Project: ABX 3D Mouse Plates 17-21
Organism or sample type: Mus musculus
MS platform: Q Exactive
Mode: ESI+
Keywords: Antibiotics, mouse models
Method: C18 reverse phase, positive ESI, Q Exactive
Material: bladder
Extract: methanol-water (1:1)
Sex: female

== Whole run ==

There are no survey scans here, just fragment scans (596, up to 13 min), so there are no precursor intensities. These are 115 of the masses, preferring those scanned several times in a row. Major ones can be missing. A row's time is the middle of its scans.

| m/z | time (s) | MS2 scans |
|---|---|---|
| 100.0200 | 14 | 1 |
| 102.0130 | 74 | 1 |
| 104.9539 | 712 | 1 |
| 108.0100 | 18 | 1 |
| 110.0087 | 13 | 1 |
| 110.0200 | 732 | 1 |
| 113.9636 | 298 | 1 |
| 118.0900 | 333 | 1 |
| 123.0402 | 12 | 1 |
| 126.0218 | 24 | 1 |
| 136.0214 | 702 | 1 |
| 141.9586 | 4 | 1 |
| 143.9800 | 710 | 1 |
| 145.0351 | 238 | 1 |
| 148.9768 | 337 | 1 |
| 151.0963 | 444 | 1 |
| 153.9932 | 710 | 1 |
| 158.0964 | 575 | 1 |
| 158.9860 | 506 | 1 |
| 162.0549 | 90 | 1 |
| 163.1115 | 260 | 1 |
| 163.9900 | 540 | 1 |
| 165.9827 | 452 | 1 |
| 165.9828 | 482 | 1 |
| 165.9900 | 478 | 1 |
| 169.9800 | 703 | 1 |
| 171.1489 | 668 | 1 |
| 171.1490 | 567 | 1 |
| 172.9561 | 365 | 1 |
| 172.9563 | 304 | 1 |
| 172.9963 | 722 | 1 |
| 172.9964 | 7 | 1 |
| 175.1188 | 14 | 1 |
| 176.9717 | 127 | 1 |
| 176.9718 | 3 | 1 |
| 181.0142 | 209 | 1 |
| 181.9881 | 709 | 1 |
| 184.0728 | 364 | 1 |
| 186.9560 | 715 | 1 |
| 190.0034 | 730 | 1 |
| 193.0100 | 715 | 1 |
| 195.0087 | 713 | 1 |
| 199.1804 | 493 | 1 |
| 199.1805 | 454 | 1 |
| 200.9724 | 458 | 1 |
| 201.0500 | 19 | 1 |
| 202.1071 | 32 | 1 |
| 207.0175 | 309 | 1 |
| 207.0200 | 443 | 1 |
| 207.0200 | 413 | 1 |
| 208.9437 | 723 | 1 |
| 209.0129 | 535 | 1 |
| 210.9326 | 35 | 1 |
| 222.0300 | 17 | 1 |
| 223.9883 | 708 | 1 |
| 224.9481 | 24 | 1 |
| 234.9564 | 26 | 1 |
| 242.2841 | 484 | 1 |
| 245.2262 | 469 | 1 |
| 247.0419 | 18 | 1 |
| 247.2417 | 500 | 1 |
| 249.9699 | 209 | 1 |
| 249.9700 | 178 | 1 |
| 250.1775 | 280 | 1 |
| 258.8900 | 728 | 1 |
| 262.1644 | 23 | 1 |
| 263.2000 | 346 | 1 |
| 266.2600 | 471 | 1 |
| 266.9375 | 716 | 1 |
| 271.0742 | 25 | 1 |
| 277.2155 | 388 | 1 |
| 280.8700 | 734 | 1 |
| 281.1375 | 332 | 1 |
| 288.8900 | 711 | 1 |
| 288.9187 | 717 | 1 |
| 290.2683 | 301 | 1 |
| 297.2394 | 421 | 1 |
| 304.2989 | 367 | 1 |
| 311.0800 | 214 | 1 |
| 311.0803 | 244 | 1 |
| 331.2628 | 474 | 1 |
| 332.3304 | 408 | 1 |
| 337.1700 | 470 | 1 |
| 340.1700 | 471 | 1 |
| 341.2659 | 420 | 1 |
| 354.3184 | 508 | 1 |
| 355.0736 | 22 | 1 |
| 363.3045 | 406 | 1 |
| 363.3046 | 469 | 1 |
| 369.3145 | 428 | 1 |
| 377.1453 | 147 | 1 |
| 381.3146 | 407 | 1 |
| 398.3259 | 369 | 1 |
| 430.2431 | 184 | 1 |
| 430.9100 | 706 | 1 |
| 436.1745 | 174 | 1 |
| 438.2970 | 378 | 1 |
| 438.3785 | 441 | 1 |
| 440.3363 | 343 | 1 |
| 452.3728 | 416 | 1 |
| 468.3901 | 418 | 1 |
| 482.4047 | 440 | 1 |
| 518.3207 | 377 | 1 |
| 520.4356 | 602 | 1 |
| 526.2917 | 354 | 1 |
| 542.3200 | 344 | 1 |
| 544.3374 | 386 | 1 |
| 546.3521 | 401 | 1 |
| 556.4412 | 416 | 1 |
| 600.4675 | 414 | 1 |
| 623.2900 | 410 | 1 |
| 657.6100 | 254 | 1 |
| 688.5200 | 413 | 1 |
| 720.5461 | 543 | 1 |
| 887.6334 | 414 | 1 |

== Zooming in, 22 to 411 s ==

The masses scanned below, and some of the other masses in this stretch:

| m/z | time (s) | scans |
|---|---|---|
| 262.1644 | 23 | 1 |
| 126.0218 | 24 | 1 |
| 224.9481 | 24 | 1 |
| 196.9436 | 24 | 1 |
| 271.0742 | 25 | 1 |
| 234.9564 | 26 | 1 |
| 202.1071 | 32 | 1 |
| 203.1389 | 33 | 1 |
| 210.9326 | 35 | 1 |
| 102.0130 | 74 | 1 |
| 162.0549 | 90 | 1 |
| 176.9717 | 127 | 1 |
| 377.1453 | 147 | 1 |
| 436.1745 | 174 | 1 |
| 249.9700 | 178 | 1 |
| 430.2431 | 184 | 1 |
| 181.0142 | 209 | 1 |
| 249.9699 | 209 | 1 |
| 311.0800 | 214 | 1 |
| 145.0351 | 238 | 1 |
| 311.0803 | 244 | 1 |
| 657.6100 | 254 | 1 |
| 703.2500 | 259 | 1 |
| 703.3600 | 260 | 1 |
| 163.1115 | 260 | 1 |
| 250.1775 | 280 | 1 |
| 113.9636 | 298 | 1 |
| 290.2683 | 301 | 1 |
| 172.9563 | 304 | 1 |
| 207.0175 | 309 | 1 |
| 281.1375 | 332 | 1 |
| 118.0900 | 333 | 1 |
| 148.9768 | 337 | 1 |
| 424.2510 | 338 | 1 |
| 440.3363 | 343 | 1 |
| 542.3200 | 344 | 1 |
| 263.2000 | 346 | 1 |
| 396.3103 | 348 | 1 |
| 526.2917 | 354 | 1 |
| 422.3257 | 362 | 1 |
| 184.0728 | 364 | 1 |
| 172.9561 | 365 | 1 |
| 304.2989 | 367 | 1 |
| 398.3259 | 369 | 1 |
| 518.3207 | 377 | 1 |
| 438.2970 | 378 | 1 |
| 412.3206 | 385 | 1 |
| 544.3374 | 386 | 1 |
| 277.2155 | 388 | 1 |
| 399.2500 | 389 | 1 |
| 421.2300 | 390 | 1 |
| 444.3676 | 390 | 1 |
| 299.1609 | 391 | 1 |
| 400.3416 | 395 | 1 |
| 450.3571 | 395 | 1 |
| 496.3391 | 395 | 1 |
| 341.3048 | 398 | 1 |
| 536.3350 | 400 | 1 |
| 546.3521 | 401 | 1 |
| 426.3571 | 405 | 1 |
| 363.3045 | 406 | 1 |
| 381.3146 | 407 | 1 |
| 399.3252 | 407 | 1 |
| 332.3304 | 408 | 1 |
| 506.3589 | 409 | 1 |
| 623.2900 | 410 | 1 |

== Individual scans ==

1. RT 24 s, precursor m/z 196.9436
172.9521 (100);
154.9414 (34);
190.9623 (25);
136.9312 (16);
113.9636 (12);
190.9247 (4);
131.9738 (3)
Likely inorganic or metal-containing ion. Confidence 0.65.

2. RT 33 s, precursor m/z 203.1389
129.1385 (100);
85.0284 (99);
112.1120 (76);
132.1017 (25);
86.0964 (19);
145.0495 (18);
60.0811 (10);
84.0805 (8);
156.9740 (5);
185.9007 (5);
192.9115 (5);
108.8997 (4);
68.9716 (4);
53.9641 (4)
Ion formula C9H19N2O3+; adduct and structure open. Confidence 1.00. Class: Carboxylic acids and derivatives.
Peaks: 132.1017 = C6H14NO2+ loss of C3H5NO; 129.1385 = C7H17N2+ loss of C2H2O3; 112.1120 = C7H14N+ loss of C2H5NO3; 86.0964 = C5H12N+; 85.0284 = C4H5O2+; 84.0805 = C5H10N+; 60.0811 = C3H10N+
Chance of each structure for C9H18N2O3 [M+H]+: 0.21 Ala-Leu, CC(C)CC(NC(=O)C(C)N)C(=O)O; 0.04 Ala-Ile, CCC(C)C(NC(=O)C(C)N)C(=O)O; 0.75 not listed

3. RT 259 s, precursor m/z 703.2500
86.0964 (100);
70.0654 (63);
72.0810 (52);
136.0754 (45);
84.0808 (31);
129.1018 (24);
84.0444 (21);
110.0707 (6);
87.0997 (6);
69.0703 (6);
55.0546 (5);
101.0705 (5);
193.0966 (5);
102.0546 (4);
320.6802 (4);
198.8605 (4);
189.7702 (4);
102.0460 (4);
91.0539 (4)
Ranked ion formulas (unconfirmed): C25H43N4O19+ 0.46. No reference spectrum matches.

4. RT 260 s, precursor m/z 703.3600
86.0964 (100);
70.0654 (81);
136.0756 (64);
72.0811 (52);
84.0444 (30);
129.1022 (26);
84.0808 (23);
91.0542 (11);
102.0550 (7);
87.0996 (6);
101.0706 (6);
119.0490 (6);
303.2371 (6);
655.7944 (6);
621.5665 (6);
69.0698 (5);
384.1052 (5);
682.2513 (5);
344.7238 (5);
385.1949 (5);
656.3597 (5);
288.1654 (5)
No confident formula. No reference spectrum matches.

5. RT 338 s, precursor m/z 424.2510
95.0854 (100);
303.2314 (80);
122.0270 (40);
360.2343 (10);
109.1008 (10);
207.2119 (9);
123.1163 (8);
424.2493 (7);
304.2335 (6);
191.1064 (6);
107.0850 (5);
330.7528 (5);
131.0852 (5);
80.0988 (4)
Best ion formula, uncertain: C23H38NO4S+. Confidence 0.75.
Peaks: 424.2493 = C23H38NO4S+ precursor; 360.2343 = C22H34NOS+ loss of CH2O2 + H2O; 303.2314 = C20H31O2+; 191.1064 = C12H15O2+; 131.0852 = C10H11+; 123.1163 = C9H15+; 122.0270 = C3H8NO2S+; 109.1008 = C8H13+; 107.0850 = C8H11+; 95.0854 = C7H11+

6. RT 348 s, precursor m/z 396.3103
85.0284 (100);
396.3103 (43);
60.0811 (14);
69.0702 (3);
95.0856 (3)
Ion formula C23H42NO4+; adduct and structure open. Confidence 1.00.
Peaks: 396.3103 = C23H42NO4+ precursor; 85.0284 = C4H5O2+; 60.0811 = C3H10N+

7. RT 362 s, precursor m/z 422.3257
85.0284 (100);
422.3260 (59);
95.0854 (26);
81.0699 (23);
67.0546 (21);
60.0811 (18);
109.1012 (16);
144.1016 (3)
Ion formula C25H44NO4+; adduct and structure open. Confidence 1.00. Class: Fatty Acyls.
Peaks: 422.3260 = C25H44NO4+ precursor; 109.1012 = C8H13+; 95.0854 = C7H11+; 85.0284 = C4H5O2+; 81.0699 = C6H9+; 67.0546 = C5H7+; 60.0811 = C3H10N+

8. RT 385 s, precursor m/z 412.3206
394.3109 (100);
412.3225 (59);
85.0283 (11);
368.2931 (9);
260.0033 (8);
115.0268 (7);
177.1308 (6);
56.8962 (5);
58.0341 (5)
Ion formula C27H42NO2+; adduct and structure open. Confidence 0.99.
Peaks: 412.3225 = C27H42NO2+ precursor; 394.3109 = C27H40NO+ loss of H2O; 85.0283 = C4H5O2+

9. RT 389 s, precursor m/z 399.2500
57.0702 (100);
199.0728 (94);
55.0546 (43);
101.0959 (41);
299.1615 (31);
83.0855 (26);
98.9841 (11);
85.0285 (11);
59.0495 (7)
Ion formula C18H40O7P+; adduct and structure open. Confidence 1.00.
Peaks: 299.1615 = C12H28O6P+; 199.0728 = C6H16O5P+; 101.0959 = C6H13O+; 98.9841 = H4O4P+; 85.0285 = C4H5O2+; 83.0855 = C6H11+; 59.0495 = C3H7O+; 57.0702 = C4H9+; 55.0546 = C4H7+

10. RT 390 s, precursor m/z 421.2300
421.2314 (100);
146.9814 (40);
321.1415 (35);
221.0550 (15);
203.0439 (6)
C18H39NaO7P+; most likely C18H39O7P as [M+Na]+. No structure assigned. Confidence 1.00.
Peaks: 421.2314 = C18H39NaO7P+ precursor; 221.0550 = C6H15NaO5P+; 203.0439 = C6H13NaO4P+; 146.9814 = C2H5NaO4P+
Chance of each structure for C18H39O7P [M+Na]+: 0.17 Tri(butoxyethyl)phosphate, CCCCOCCOP(=O)(OCCOCCCC)OCCOCCCC; 0.83 not listed

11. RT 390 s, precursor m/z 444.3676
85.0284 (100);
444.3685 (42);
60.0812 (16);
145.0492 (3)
acylcarnitine; CAR 18:0;O; C25H49NO5; [M+H]+.
Peaks: 444.3685 = C25H50NO5+ precursor; 85.0284 = C4H5O2+; 60.0812 = C3H10N+

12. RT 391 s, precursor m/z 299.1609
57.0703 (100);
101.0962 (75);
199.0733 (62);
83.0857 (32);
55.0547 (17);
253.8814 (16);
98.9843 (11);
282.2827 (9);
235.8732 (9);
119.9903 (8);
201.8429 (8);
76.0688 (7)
Tentative: Bis(2-butoxyethyl) hydrogen phosphate (C12H27O6P, [M+H]+), CCCCOCCOP(=O)(O)OCCOCCCC, or a close isomer.
Peaks: 199.0733 = C6H16O5P+; 101.0962 = C6H13O+; 98.9843 = H4O4P+; 83.0857 = C6H11+; 57.0703 = C4H9+; 55.0547 = C4H7+

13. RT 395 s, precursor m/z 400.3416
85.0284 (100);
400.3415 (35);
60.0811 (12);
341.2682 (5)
Ion formula C23H46NO4+; adduct and structure open. Confidence 1.00. Class: Fatty Acyls.
Peaks: 400.3415 = C23H46NO4+ precursor; 341.2682 = C20H37O4+ loss of C3H9N; 85.0284 = C4H5O2+; 60.0811 = C3H10N+

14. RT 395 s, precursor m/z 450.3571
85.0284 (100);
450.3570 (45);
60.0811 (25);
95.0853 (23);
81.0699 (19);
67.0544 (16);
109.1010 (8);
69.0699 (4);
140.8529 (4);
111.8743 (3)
Ion formula C27H48NO4+; adduct and structure open. Confidence 1.00.
Peaks: 450.3570 = C27H48NO4+ precursor; 109.1010 = C8H13+; 95.0853 = C7H11+; 85.0284 = C4H5O2+; 81.0699 = C6H9+; 67.0544 = C5H7+; 60.0811 = C3H10N+

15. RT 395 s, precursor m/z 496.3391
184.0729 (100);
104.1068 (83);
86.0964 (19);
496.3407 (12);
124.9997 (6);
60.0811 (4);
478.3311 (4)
[M+H]+ of LPC 16:0, C24H50NO7P (rule-based lipid annotation). The spectrum gives chain length, not branching or attachment site.
Peaks: 496.3407 = C24H51NO7P+ precursor; 184.0729 = C5H15NO4P+; 124.9997 = C2H6O4P+; 104.1068 = C5H14NO+; 86.0964 = C5H12N+; 60.0811 = C3H10N+

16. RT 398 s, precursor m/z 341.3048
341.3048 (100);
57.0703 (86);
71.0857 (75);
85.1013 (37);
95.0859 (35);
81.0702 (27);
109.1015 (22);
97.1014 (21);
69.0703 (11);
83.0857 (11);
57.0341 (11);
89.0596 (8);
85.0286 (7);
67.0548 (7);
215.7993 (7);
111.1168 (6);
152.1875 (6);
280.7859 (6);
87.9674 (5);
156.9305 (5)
Ion formula C21H41O3+; adduct and structure open. Confidence 1.00. Class: Glycerolipids.
Peaks: 341.3048 = C21H41O3+ precursor; 111.1168 = C8H15+; 109.1015 = C8H13+; 97.1014 = C7H13+; 95.0859 = C7H11+; 85.1013 = C6H13+; 85.0286 = C4H5O2+; 83.0857 = C6H11+; 81.0702 = C6H9+; 71.0857 = C5H11+; 69.0703 = C5H9+; 67.0548 = C5H7+; 57.0703 = C4H9+; 57.0341 = C3H5O+

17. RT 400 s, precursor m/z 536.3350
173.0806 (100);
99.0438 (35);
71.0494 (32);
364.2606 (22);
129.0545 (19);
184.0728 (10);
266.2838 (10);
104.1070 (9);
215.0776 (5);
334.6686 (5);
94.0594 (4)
Ion formula C26H51NO8P+; adduct and structure open. Confidence 0.98.
Peaks: 364.2606 = C18H39NO4P+; 266.2838 = C18H36N+; 184.0728 = C5H15NO4P+; 173.0806 = C8H13O4+; 129.0545 = C6H9O3+; 104.1070 = C5H14NO+; 99.0438 = C5H7O2+; 71.0494 = C4H7O+

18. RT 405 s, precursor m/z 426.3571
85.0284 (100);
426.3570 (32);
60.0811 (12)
Ion formula C25H48NO4+; adduct and structure open. Confidence 1.00. Class: Fatty Acyls.
Peaks: 426.3570 = C25H48NO4+ precursor; 85.0284 = C4H5O2+; 60.0811 = C3H10N+

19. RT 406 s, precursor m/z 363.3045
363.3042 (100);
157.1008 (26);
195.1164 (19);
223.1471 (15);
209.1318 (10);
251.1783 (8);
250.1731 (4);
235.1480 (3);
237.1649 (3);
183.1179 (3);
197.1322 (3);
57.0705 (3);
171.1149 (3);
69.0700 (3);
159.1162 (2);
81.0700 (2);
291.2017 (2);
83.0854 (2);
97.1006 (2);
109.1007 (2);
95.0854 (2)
Ion formula C27H39+; adduct and structure open. Confidence 0.91.
Peaks: 363.3042 = C27H39+ precursor; 251.1783 = C19H23+; 235.1480 = C18H19+; 223.1471 = C17H19+; 209.1318 = C16H17+; 197.1322 = C15H17+; 195.1164 = C15H15+; 159.1162 = C12H15+; 157.1008 = C12H13+; 109.1007 = C8H13+; 97.1006 = C7H13+; 95.0854 = C7H11+; 83.0854 = C6H11+; 81.0700 = C6H9+; 69.0700 = C5H9+; 57.0705 = C4H9+

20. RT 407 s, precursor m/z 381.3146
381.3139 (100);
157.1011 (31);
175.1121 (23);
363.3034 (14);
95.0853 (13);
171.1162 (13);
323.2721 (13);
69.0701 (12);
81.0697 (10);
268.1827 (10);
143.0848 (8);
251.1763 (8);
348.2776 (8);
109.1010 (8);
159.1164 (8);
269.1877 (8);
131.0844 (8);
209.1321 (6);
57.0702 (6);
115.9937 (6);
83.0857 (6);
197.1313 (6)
Ion formula C27H41O+; adduct and structure open. Confidence 1.00.
Peaks: 381.3139 = C27H41O+ precursor; 363.3034 = C27H39+ loss of H2O; 323.2721 = C24H35+ loss of C3H6O; 268.1827 = C19H24O+•; 209.1321 = C16H17+; 175.1121 = C12H15O+; 171.1162 = C13H15+; 159.1164 = C12H15+; 157.1011 = C12H13+; 143.0848 = C11H11+; 109.1010 = C8H13+; 95.0853 = C7H11+; 83.0857 = C6H11+; 81.0697 = C6H9+; 69.0701 = C5H9+; 57.0702 = C4H9+

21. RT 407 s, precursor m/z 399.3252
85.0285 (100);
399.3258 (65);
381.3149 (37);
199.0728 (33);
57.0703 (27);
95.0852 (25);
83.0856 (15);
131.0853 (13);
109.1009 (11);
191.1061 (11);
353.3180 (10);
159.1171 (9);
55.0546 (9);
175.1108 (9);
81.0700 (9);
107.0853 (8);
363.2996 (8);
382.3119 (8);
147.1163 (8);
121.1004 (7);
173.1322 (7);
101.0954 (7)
Ion formula C27H43O2+; adduct and structure open. Confidence 0.96.
Peaks: 399.3258 = C27H43O2+ precursor; 381.3149 = C27H41O+ loss of H2O; 191.1061 = C12H15O2+; 175.1108 = C12H15O+; 173.1322 = C13H17+; 159.1171 = C12H15+; 147.1163 = C11H15+; 131.0853 = C10H11+; 121.1004 = C9H13+; 109.1009 = C8H13+; 107.0853 = C8H11+; 101.0954 = C6H13O+; 95.0852 = C7H11+; 85.0285 = C4H5O2+; 83.0856 = C6H11+; 81.0700 = C6H9+; 57.0703 = C4H9+; 55.0546 = C4H7+
Chance of each structure for C27H42O2 [M+H]+: 0.05 CC(C)CCCC(C)C1CCC2C3C(C=O)=C4CC(=O)CCC4(C)C3CCC12C; 0.04 CC(C)CCCC(C)C1CCC2C3C(O)=CC4=CC(=O)CCC4(C)C3CCC12C; 0.03 CC(C)CCCC(C)C1CCC2C3=CC(=O)C4(O)CC=CCC4(C)C3CCC21C (in silico); 0.03 CC(C)CCCC(C)C1CCC2C3=CC(=O)C4CC(=O)CCC4(C)C3CCC21C (in silico); 0.85 not listed

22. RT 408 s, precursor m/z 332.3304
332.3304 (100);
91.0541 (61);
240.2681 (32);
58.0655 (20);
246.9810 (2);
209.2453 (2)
Ion formula C23H42N+; adduct and structure open. Confidence 1.00.
Peaks: 332.3304 = C23H42N+ precursor; 240.2681 = C16H34N+ loss of C7H8; 91.0541 = C7H7+; 58.0655 = C3H8N+

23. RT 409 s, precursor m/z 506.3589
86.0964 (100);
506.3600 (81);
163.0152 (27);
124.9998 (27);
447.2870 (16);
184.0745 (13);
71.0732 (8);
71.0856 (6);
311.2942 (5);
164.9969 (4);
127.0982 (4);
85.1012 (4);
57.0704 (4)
Ion formula C26H53NO6P+; adduct and structure open. Confidence 1.00.
Peaks: 506.3600 = C26H53NO6P+ precursor; 447.2870 = C23H44O6P+ loss of C3H9N; 311.2942 = C20H39O2+; 163.0152 = C5H8O4P+; 124.9998 = C2H6O4P+; 86.0964 = C5H12N+; 71.0856 = C5H11+

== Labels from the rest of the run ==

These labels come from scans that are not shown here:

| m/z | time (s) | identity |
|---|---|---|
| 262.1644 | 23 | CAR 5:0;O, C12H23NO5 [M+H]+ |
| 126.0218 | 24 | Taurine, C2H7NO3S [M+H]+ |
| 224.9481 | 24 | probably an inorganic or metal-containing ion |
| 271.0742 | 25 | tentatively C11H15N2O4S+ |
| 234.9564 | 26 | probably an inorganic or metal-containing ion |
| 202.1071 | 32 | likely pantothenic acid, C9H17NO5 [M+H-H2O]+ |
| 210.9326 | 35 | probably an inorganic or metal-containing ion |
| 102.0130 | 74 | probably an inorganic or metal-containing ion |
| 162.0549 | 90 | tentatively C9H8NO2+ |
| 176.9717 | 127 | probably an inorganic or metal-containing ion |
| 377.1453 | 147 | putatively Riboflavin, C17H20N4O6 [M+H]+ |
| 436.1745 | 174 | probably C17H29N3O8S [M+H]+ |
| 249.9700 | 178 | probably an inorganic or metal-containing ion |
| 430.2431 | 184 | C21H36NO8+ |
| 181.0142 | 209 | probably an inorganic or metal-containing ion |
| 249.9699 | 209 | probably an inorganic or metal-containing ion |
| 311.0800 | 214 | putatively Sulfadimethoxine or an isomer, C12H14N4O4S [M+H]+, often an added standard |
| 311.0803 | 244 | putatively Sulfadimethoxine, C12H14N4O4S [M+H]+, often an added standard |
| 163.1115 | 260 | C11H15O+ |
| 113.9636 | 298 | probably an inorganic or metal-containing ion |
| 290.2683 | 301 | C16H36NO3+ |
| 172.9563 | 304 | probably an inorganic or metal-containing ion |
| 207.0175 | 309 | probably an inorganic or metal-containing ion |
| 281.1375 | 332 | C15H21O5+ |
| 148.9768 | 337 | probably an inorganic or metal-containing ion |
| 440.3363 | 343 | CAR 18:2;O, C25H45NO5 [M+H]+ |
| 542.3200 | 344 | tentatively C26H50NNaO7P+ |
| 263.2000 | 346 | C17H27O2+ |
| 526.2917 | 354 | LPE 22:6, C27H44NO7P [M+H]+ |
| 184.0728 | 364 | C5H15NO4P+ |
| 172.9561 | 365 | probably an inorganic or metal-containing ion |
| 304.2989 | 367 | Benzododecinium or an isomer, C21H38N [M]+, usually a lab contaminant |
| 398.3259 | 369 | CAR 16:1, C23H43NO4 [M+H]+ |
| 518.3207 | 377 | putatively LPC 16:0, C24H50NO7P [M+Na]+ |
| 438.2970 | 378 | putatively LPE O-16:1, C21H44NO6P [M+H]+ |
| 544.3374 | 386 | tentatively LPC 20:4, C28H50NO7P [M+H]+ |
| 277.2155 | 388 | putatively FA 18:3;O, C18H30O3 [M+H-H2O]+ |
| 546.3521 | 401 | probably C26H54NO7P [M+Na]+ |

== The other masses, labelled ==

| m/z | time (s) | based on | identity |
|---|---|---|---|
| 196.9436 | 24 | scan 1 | probably an inorganic or metal-containing ion |
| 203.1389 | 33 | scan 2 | C9H19N2O3+ |
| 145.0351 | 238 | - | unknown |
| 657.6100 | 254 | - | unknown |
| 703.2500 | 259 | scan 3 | unknown |
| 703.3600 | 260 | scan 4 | unknown |
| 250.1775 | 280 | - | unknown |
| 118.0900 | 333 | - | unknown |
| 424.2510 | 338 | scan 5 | tentatively C23H38NO4S+ |
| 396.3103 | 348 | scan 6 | C23H42NO4+ |
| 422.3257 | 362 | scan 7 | C25H44NO4+ |
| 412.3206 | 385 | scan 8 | C27H42NO2+ |
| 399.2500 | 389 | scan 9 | C18H40O7P+ |
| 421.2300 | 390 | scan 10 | probably C18H39O7P [M+Na]+ |
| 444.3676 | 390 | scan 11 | CAR 18:0;O, C25H49NO5 [M+H]+ |
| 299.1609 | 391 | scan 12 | tentatively Bis(2-butoxyethyl) hydrogen phosphate or an isomer, C12H27O6P [M+H]+, usually a lab contaminant |
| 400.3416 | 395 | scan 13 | C23H46NO4+ |
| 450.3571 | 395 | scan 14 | C27H48NO4+ |
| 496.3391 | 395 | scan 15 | LPC 16:0, C24H50NO7P [M+H]+ |
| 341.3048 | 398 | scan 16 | C21H41O3+ |
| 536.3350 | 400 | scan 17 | C26H51NO8P+ |
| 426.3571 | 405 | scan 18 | C25H48NO4+ |
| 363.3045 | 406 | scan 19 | C27H39+ |
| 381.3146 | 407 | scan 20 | C27H41O+ |
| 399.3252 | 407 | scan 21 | C27H43O2+ |
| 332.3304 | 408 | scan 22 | C23H42N+ |
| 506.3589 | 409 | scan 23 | C26H53NO6P+ |
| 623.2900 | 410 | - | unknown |